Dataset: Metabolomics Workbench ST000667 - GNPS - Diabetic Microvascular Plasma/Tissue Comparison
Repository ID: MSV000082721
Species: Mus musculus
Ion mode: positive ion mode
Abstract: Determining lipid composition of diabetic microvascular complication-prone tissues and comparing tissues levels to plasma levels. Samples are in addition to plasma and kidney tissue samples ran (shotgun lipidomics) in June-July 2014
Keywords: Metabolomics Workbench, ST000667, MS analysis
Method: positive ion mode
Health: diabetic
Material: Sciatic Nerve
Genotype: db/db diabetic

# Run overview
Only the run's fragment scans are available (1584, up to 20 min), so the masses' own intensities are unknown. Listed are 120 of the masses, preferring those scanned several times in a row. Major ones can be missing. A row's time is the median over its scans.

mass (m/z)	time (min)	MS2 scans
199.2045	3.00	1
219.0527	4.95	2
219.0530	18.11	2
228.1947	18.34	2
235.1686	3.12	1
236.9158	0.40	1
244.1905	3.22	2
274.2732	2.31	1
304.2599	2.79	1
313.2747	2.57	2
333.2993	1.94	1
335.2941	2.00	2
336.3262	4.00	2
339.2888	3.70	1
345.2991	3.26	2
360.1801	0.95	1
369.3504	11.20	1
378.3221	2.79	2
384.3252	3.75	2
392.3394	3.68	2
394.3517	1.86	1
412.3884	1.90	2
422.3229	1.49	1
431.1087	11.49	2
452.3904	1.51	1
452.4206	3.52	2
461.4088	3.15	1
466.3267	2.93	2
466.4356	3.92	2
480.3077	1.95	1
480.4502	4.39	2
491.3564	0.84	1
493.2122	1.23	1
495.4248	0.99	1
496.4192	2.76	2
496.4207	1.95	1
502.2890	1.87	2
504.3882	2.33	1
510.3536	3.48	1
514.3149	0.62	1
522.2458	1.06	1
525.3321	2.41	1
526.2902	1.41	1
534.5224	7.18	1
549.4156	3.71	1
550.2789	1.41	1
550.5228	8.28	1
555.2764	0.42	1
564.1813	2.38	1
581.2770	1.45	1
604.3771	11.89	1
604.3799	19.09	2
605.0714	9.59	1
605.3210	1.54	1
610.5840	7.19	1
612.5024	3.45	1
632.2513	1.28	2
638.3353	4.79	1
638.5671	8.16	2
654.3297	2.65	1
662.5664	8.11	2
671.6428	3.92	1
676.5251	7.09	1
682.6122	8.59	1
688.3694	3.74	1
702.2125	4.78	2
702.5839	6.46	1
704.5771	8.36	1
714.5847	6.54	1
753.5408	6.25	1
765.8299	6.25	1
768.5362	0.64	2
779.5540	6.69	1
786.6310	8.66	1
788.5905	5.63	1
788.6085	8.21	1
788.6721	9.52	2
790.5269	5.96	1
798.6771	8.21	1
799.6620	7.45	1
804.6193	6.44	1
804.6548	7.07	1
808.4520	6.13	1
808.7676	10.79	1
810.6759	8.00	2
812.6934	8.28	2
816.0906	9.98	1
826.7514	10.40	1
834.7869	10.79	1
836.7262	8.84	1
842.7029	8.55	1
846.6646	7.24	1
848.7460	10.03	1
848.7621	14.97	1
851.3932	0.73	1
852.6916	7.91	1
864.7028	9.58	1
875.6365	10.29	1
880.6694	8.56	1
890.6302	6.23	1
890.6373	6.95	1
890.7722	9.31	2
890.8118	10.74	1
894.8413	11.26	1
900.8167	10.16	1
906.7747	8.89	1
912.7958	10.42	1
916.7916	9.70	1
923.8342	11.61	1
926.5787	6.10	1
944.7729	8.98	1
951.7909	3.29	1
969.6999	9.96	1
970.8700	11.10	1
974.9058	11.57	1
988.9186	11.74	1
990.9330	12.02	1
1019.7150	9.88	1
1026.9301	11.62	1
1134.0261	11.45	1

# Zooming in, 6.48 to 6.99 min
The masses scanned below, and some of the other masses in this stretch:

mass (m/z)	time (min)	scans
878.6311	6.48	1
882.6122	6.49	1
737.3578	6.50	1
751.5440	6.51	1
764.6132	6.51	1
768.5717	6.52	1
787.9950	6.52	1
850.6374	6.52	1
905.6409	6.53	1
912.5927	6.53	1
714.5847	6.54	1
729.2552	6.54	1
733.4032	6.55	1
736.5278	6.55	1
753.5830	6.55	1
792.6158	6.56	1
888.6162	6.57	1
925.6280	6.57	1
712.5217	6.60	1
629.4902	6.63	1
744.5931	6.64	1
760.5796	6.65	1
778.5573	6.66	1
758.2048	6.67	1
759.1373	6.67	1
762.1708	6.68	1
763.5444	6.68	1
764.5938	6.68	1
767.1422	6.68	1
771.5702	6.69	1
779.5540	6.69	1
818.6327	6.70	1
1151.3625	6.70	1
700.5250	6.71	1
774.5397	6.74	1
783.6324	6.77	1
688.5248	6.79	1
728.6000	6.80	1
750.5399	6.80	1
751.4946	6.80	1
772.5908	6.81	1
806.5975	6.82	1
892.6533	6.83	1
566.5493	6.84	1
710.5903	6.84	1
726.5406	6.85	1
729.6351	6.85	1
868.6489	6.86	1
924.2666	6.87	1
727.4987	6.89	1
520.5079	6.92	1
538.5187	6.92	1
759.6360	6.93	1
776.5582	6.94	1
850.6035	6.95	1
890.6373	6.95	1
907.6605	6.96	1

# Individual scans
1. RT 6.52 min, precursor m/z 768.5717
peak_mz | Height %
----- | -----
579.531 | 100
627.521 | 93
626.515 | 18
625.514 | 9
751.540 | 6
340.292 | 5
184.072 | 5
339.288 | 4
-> phosphatidylglycerol (or its isomer BMP); PG 34:0; C40H79O10P; [M+NH4]+.
Peak formulas, by exact mass: 339.288: C21H39O3+ | 625.514: C34H74O7P+ | 626.515: C33H73NO7P+ | 627.521: C37H71O7+

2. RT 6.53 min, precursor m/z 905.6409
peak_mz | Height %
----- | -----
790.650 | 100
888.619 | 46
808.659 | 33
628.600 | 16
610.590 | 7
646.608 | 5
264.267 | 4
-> A weak lead: SHexCer 42:3;O2, C48H89NO11S, [M+NH4]+.
Peak formulas, by exact mass: 888.619: C48H90NO11S+ loss of NH3

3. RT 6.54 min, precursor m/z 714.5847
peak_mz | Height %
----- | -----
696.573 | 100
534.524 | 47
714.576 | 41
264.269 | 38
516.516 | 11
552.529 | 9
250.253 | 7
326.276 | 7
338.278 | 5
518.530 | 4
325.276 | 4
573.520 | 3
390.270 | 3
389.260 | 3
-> The fragments point to hexosylceramide: HexCer 18:1;O2/17:0, C41H79NO8, [M+H]+. Double-bond positions are not determined.
Peak formulas, by exact mass: 250.253: C17H32N+ | 264.269: C18H34N+ | 516.516: C35H66NO+ | 534.524: C35H68NO2+ | 696.573: C41H78NO7+ loss of H2O

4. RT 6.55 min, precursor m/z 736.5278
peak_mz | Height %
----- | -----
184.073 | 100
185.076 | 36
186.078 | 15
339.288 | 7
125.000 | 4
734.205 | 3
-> Likely formula C42H74NO7P ([M+H]+, ion C42H75NO7P+). Likely class: Glycerophospholipids.
Peak formulas, by exact mass: 184.073: C5H15NO4P+ | 339.288: C21H39O3+

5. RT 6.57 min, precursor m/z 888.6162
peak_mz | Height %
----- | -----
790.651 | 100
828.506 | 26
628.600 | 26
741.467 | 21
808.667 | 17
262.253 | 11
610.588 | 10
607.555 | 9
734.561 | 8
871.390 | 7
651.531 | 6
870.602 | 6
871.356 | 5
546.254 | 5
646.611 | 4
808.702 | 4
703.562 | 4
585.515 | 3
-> Elutes with scan 2, and together they fit one molecule, C48H89NO11S, as [M+NH4]+ there and [M+H]+ here. A weak lead: SHexCer 42:3;O2, C48H89NO11S, [M+H]+.
Peak formulas, by exact mass: 262.253: C18H32N+ | 646.611: C42H80NO3+ | 790.651: C48H88NO7+ loss of H2O4S | 808.667: C48H90NO8+ loss of SO3

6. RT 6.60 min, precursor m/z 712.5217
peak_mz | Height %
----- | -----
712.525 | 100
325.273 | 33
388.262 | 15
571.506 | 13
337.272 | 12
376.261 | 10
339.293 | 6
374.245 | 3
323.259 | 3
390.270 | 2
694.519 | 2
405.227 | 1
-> Likely formula C40H74NO7P ([M+H]+, ion C40H75NO7P+). Likely class: Glycerophospholipids.
Peak formulas, by exact mass: 323.259: C20H35O3+ | 325.273: C20H37O3+ | 337.272: C21H37O3+ | 339.293: C24H37N+• | 374.245: C19H37NO4P+ | 376.261: C19H39NO4P+ | 571.506: C38H67O3+ | 694.519: C40H73NO6P+ loss of H2O | 712.525: precursor

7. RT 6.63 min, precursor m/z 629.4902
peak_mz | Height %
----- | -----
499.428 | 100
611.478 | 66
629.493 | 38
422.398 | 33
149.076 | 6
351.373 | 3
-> Likely formula C35H68N2O5S ([M+H]+, ion C35H69N2O5S+).
Peak formulas, by exact mass: 422.398: C27H52NO2+ | 629.493: precursor
Possible structures for C35H68N2O5S [M+H]+ (probability): CCCCCCCCCCCCCCCCCCCCCCCC(=O)SCCNC(=O)CCNC(=O)C(O)C(C)(C)CO (in silico): 0.11 | not listed: 0.89

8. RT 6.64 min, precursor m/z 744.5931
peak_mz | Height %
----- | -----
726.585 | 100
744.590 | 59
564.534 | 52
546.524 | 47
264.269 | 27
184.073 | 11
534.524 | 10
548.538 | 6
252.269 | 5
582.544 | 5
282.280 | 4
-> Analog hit: HexCer 35:1;O2 | [M+H]+ | delta +30.0106 | +CH2O. Likely C42H81NO9, observed as [M+H]+. Treat the relationship as a lead only.
Peak formulas, by exact mass: 252.269: C17H34N+ | 264.269: C18H34N+ | 282.280: C18H36NO+ | 534.524: C35H68NO2+ | 546.524: C36H68NO2+ | 548.538: C36H70NO2+ | 564.534: C36H70NO3+

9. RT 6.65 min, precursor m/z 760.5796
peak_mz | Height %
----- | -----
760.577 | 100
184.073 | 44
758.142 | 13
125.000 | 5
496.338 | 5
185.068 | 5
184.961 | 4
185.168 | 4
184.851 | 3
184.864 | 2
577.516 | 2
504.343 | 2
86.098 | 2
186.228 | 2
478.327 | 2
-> PC 34:1, C42H82NO8P, [M+H]+; phosphatidylcholine by its class-specific fragments. Only the total of carbons and double bonds is known.
Peak formulas, by exact mass: 125.000: C2H6O4P+ | 184.073: C5H15NO4P+ | 185.068: C8H11NO4+• | 496.338: C24H51NO7P+ | 504.343: C26H51NO6P+ | 577.516: C37H69O4+ | 760.577: precursor

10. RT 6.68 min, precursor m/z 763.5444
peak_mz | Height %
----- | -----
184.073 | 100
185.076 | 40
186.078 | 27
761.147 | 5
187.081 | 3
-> Best ion formula, uncertain: C44H77NO7P+. What was isolated is the M+1 isotope of that ion.

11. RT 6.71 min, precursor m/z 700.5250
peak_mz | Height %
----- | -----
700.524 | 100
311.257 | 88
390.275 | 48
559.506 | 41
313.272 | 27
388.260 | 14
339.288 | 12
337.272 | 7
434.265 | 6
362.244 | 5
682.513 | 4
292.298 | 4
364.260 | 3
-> Likely formula C39H74NO7P ([M+H]+, ion C39H75NO7P+). Likely class: Glycerophospholipids.
Peak formulas, by exact mass: 292.298: C20H38N+ | 311.257: C19H35O3+ | 313.272: C19H37O3+ | 337.272: C21H37O3+ | 339.288: C21H39O3+ | 362.244: C18H37NO4P+ | 388.260: C20H39NO4P+ | 390.275: C20H41NO4P+ | 434.265: C21H41NO6P+ | 559.506: C37H67O3+ | 682.513: C39H73NO6P+ loss of H2O | 700.524: precursor

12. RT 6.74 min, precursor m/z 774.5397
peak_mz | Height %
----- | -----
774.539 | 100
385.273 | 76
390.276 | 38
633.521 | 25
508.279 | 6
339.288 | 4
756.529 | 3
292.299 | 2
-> Likely formula C45H76NO7P ([M+H]+, ion C45H77NO7P+). Likely class: Glycerophospholipids.
Peak formulas, by exact mass: 339.288: C21H39O3+ | 390.276: C20H41NO4P+ | 756.529: C45H75NO6P+ loss of H2O | 774.539: precursor

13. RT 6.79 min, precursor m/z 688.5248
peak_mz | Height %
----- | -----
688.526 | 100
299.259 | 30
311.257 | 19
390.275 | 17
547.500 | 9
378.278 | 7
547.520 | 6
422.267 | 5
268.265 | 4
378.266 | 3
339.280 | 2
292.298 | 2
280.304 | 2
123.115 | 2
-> Likely formula C38H74NO7P ([M+H]+, ion C38H75NO7P+). Likely class: Glycerophospholipids.
Peak formulas, by exact mass: 268.265: C17H34NO+ | 299.259: C18H35O3+ | 311.257: C19H35O3+ | 378.266: C22H36NO4+ | 390.275: C20H41NO4P+ | 422.267: C20H41NO6P+ | 547.520: C33H72O3P+ | 688.526: precursor

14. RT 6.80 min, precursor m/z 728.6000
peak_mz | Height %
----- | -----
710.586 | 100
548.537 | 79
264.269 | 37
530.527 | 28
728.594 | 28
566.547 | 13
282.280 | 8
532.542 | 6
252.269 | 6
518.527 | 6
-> HexCer 18:1;O2/18:0, C42H81NO8, [M+H]+; hexosylceramide by its class-specific fragments. Double-bond positions are not determined.
Peak formulas, by exact mass: 252.269: C17H34N+ | 264.269: C18H34N+ | 282.280: C18H36NO+ | 518.527: C35H68NO+ | 530.527: C36H68NO+ | 532.542: C36H70NO+ | 548.537: C36H70NO2+ | 566.547: C40H70O+•

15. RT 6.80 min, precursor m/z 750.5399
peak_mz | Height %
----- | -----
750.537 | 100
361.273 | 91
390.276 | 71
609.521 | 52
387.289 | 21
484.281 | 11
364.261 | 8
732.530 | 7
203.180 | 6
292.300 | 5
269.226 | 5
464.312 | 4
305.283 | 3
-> Lipid PE O-38:6 (C43H76NO7P, [M+H]+), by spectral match. Sum composition; the individual chains are not resolved. Class: ether phosphatidylethanolamine.
Peak formulas, by exact mass: 203.180: C15H23+ | 269.226: C20H29+ | 292.300: C20H38N+ | 361.273: C23H37O3+ | 364.261: C18H39NO4P+ | 387.289: C25H39O3+ | 390.276: C20H41NO4P+ | 484.281: C25H43NO6P+ | 732.530: C43H75NO6P+ loss of H2O | 750.537: precursor

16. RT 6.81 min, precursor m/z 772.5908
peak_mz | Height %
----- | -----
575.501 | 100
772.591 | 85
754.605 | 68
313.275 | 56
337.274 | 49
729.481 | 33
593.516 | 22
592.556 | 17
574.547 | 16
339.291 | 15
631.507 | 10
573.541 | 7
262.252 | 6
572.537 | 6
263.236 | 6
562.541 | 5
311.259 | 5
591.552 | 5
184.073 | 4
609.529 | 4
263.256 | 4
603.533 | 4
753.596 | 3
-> The fragments point to monogalactosyldiacylglycerol: MGDG 16:0_18:2, C43H78O10, [M+NH4]+. Chain lengths come from the fragments; sn-positions and double-bond positions are open.
Peak formulas, by exact mass: 262.252: C18H32N+ | 263.236: C18H31O+ | 311.259: C19H35O3+ | 313.275: C19H37O3+ | 337.274: C21H37O3+ | 339.291: C21H39O3+ | 573.541: C42H69+ | 574.547: C42H70+• | 575.501: C37H67O4+ | 591.552: C42H71O+ | 592.556: C42H72O+• | 593.516: C37H69O5+ | 609.529: C41H69O3+ | 772.591: precursor

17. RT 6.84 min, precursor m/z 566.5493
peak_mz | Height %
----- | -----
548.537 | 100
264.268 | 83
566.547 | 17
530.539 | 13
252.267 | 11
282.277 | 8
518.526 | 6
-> Level 3: Cer 18:1;O2/18:0 | C36H71NO3 | [M+H]+. Double-bond positions are not determined.
Peak formulas, by exact mass: 264.268: C18H34N+ | 548.537: C36H70NO2+ loss of H2O | 566.547: precursor

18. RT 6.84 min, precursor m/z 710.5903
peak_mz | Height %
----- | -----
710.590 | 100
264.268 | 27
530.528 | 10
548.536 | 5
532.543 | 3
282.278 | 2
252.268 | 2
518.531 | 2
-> Appears at about the same time as scan 14, and the two masses fit one molecule, C42H81NO8, as [M+H]+ there and [M+H-H2O]+ here. That would make the ion C42H80NO7+.
Peak formulas, by exact mass: 252.268: C17H34N+ | 264.268: C18H34N+ | 282.278: C18H36NO+ | 518.531: C35H68NO+ | 530.528: C36H68NO+ | 532.543: C36H70NO+ | 548.536: C40H68+• | 710.590: precursor

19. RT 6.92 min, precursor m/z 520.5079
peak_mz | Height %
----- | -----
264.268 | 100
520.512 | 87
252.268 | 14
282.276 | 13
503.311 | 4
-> The ion is C34H66NO2+. Likely class: Sphingolipids.
Peak formulas, by exact mass: 252.268: C17H34N+ | 264.268: C18H34N+ | 520.512: precursor

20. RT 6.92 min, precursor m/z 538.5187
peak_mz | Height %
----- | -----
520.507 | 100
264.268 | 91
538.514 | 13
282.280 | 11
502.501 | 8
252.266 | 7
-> Cer 18:1;O2/16:0, C34H67NO3, [M+H]+; ceramide by its class-specific fragments. Double-bond positions are not determined.
Peak formulas, by exact mass: 264.268: C18H34N+ | 282.280: C18H36NO+ | 502.501: C34H64NO+ loss of 2 H2O | 520.507: C34H66NO2+ loss of H2O

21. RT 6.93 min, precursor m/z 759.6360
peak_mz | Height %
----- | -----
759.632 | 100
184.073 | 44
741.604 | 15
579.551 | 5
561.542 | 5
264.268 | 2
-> Fragments are those of a sphingomyelin. Mass fits SM 38:1;O2, C43H87N2O6P, as [M+H]+.
Peak formulas, by exact mass: 184.073: C5H15NO4P+ | 579.551: C41H71O+ | 759.632: precursor

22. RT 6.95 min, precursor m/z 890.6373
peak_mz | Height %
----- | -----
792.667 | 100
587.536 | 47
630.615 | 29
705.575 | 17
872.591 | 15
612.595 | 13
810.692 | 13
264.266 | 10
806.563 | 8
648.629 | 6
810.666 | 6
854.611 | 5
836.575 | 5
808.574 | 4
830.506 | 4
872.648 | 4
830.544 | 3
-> Likely formula C48H91NO11S ([M+H]+, ion C48H92NO11S+). Likely class: Sphingolipids.
Peak formulas, by exact mass: 612.595: C38H78NO4+ | 648.629: C42H82NO3+ | 792.667: C48H90NO7+ loss of H2O4S | 806.563: C46H80NO8S+ | 808.574: C46H82NO8S+

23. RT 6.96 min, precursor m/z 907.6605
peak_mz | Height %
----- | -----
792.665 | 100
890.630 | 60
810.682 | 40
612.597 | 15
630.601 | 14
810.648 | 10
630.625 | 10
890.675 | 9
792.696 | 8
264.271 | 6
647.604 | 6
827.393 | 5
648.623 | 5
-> Appears at about the same time as scan 22, and the two masses fit one molecule, C48H91NO11S, as [M+H]+ there and [M+NH4]+ here. So this ion is probably C48H95N2O11S+.
Peak formulas, by exact mass: 264.271: C18H34N+ | 612.597: C38H78NO4+ | 792.696: C45H94NO9+ | 810.682: C48H92NO8+ loss of H3NO3S

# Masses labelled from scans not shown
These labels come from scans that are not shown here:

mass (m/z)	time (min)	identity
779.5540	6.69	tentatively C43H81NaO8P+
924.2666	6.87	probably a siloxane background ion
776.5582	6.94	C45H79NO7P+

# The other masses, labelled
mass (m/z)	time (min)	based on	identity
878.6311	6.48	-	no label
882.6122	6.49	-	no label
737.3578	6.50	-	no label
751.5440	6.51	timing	probably [M+H]+ of the molecule that gives 768.5717 (PG 34:0 or its isomer BMP)
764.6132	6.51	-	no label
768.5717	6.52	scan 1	PG 34:0 or its isomer BMP, C40H79O10P [M+NH4]+
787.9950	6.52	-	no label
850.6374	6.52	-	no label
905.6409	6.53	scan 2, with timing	probably [M+NH4]+ of the molecule that gives 888.6162 (tentatively SHexCer 42:3;O2)
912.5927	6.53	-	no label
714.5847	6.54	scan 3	HexCer 18:1;O2/17:0, C41H79NO8 [M+H]+
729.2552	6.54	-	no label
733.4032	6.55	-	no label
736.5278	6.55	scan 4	probably C42H74NO7P [M+H]+
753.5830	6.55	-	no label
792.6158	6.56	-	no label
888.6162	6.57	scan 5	tentatively SHexCer 42:3;O2, C48H89NO11S [M+H]+
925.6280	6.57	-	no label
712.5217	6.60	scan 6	probably C40H74NO7P [M+H]+
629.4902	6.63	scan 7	probably C35H68N2O5S [M+H]+
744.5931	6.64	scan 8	probably C42H81NO9 [M+H]+
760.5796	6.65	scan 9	PC 34:1, C42H82NO8P [M+H]+
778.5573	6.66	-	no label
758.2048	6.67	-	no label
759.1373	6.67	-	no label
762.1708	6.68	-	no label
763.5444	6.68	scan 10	perhaps an isotope peak of C44H77NO7P+
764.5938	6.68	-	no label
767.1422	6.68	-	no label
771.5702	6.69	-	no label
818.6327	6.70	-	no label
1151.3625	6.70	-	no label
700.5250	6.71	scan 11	probably C39H74NO7P [M+H]+
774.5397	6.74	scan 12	probably C45H76NO7P [M+H]+
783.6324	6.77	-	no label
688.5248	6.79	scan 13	probably C38H74NO7P [M+H]+
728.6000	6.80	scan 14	HexCer 18:1;O2/18:0, C42H81NO8 [M+H]+
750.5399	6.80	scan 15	putatively PE O-38:6, C43H76NO7P [M+H]+
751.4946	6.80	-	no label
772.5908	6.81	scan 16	MGDG 16:0_18:2, C43H78O10 [M+NH4]+
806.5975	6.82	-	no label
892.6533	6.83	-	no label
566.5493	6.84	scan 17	Cer 18:1;O2/18:0, C36H71NO3 [M+H]+
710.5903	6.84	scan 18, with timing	probably [M+H-H2O]+ of the molecule that gives 728.6000 (HexCer 18:1;O2/18:0)
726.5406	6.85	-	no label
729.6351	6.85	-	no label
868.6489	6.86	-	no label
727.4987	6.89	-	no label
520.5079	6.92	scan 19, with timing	probably [M+H-H2O]+ of the molecule that gives 538.5187 (Cer 18:1;O2/16:0)
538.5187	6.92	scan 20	Cer 18:1;O2/16:0, C34H67NO3 [M+H]+
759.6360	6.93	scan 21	SM 38:1;O2, C43H87N2O6P [M+H]+
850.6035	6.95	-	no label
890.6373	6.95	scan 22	probably C48H91NO11S [M+H]+
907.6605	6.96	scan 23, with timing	probably [M+NH4]+ of the molecule that gives 890.6373 (C48H91NO11S)

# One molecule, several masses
- At 6.52 min, 2 masses probably come from one molecule, PG 34:0 or its isomer BMP (C40H79O10P): 768.5717 [M+NH4]+ and 751.5440 [M+H]+.
- At 6.57 min, 2 masses probably come from one molecule, tentatively SHexCer 42:3;O2 (C48H89NO11S): 888.6162 [M+H]+ and 905.6409 [M+NH4]+.
- At 6.80 min, 2 masses probably come from one molecule, HexCer 18:1;O2/18:0 (C42H81NO8): 728.6000 [M+H]+ and 710.5903 [M+H-H2O]+.
- At 6.92 min, 2 masses probably come from one molecule, Cer 18:1;O2/16:0 (C34H67NO3): 538.5187 [M+H]+ and 520.5079 [M+H-H2O]+.
- At 6.95 min, 2 masses probably come from one molecule, C48H91NO11S: 890.6373 [M+H]+ and 907.6605 [M+NH4]+.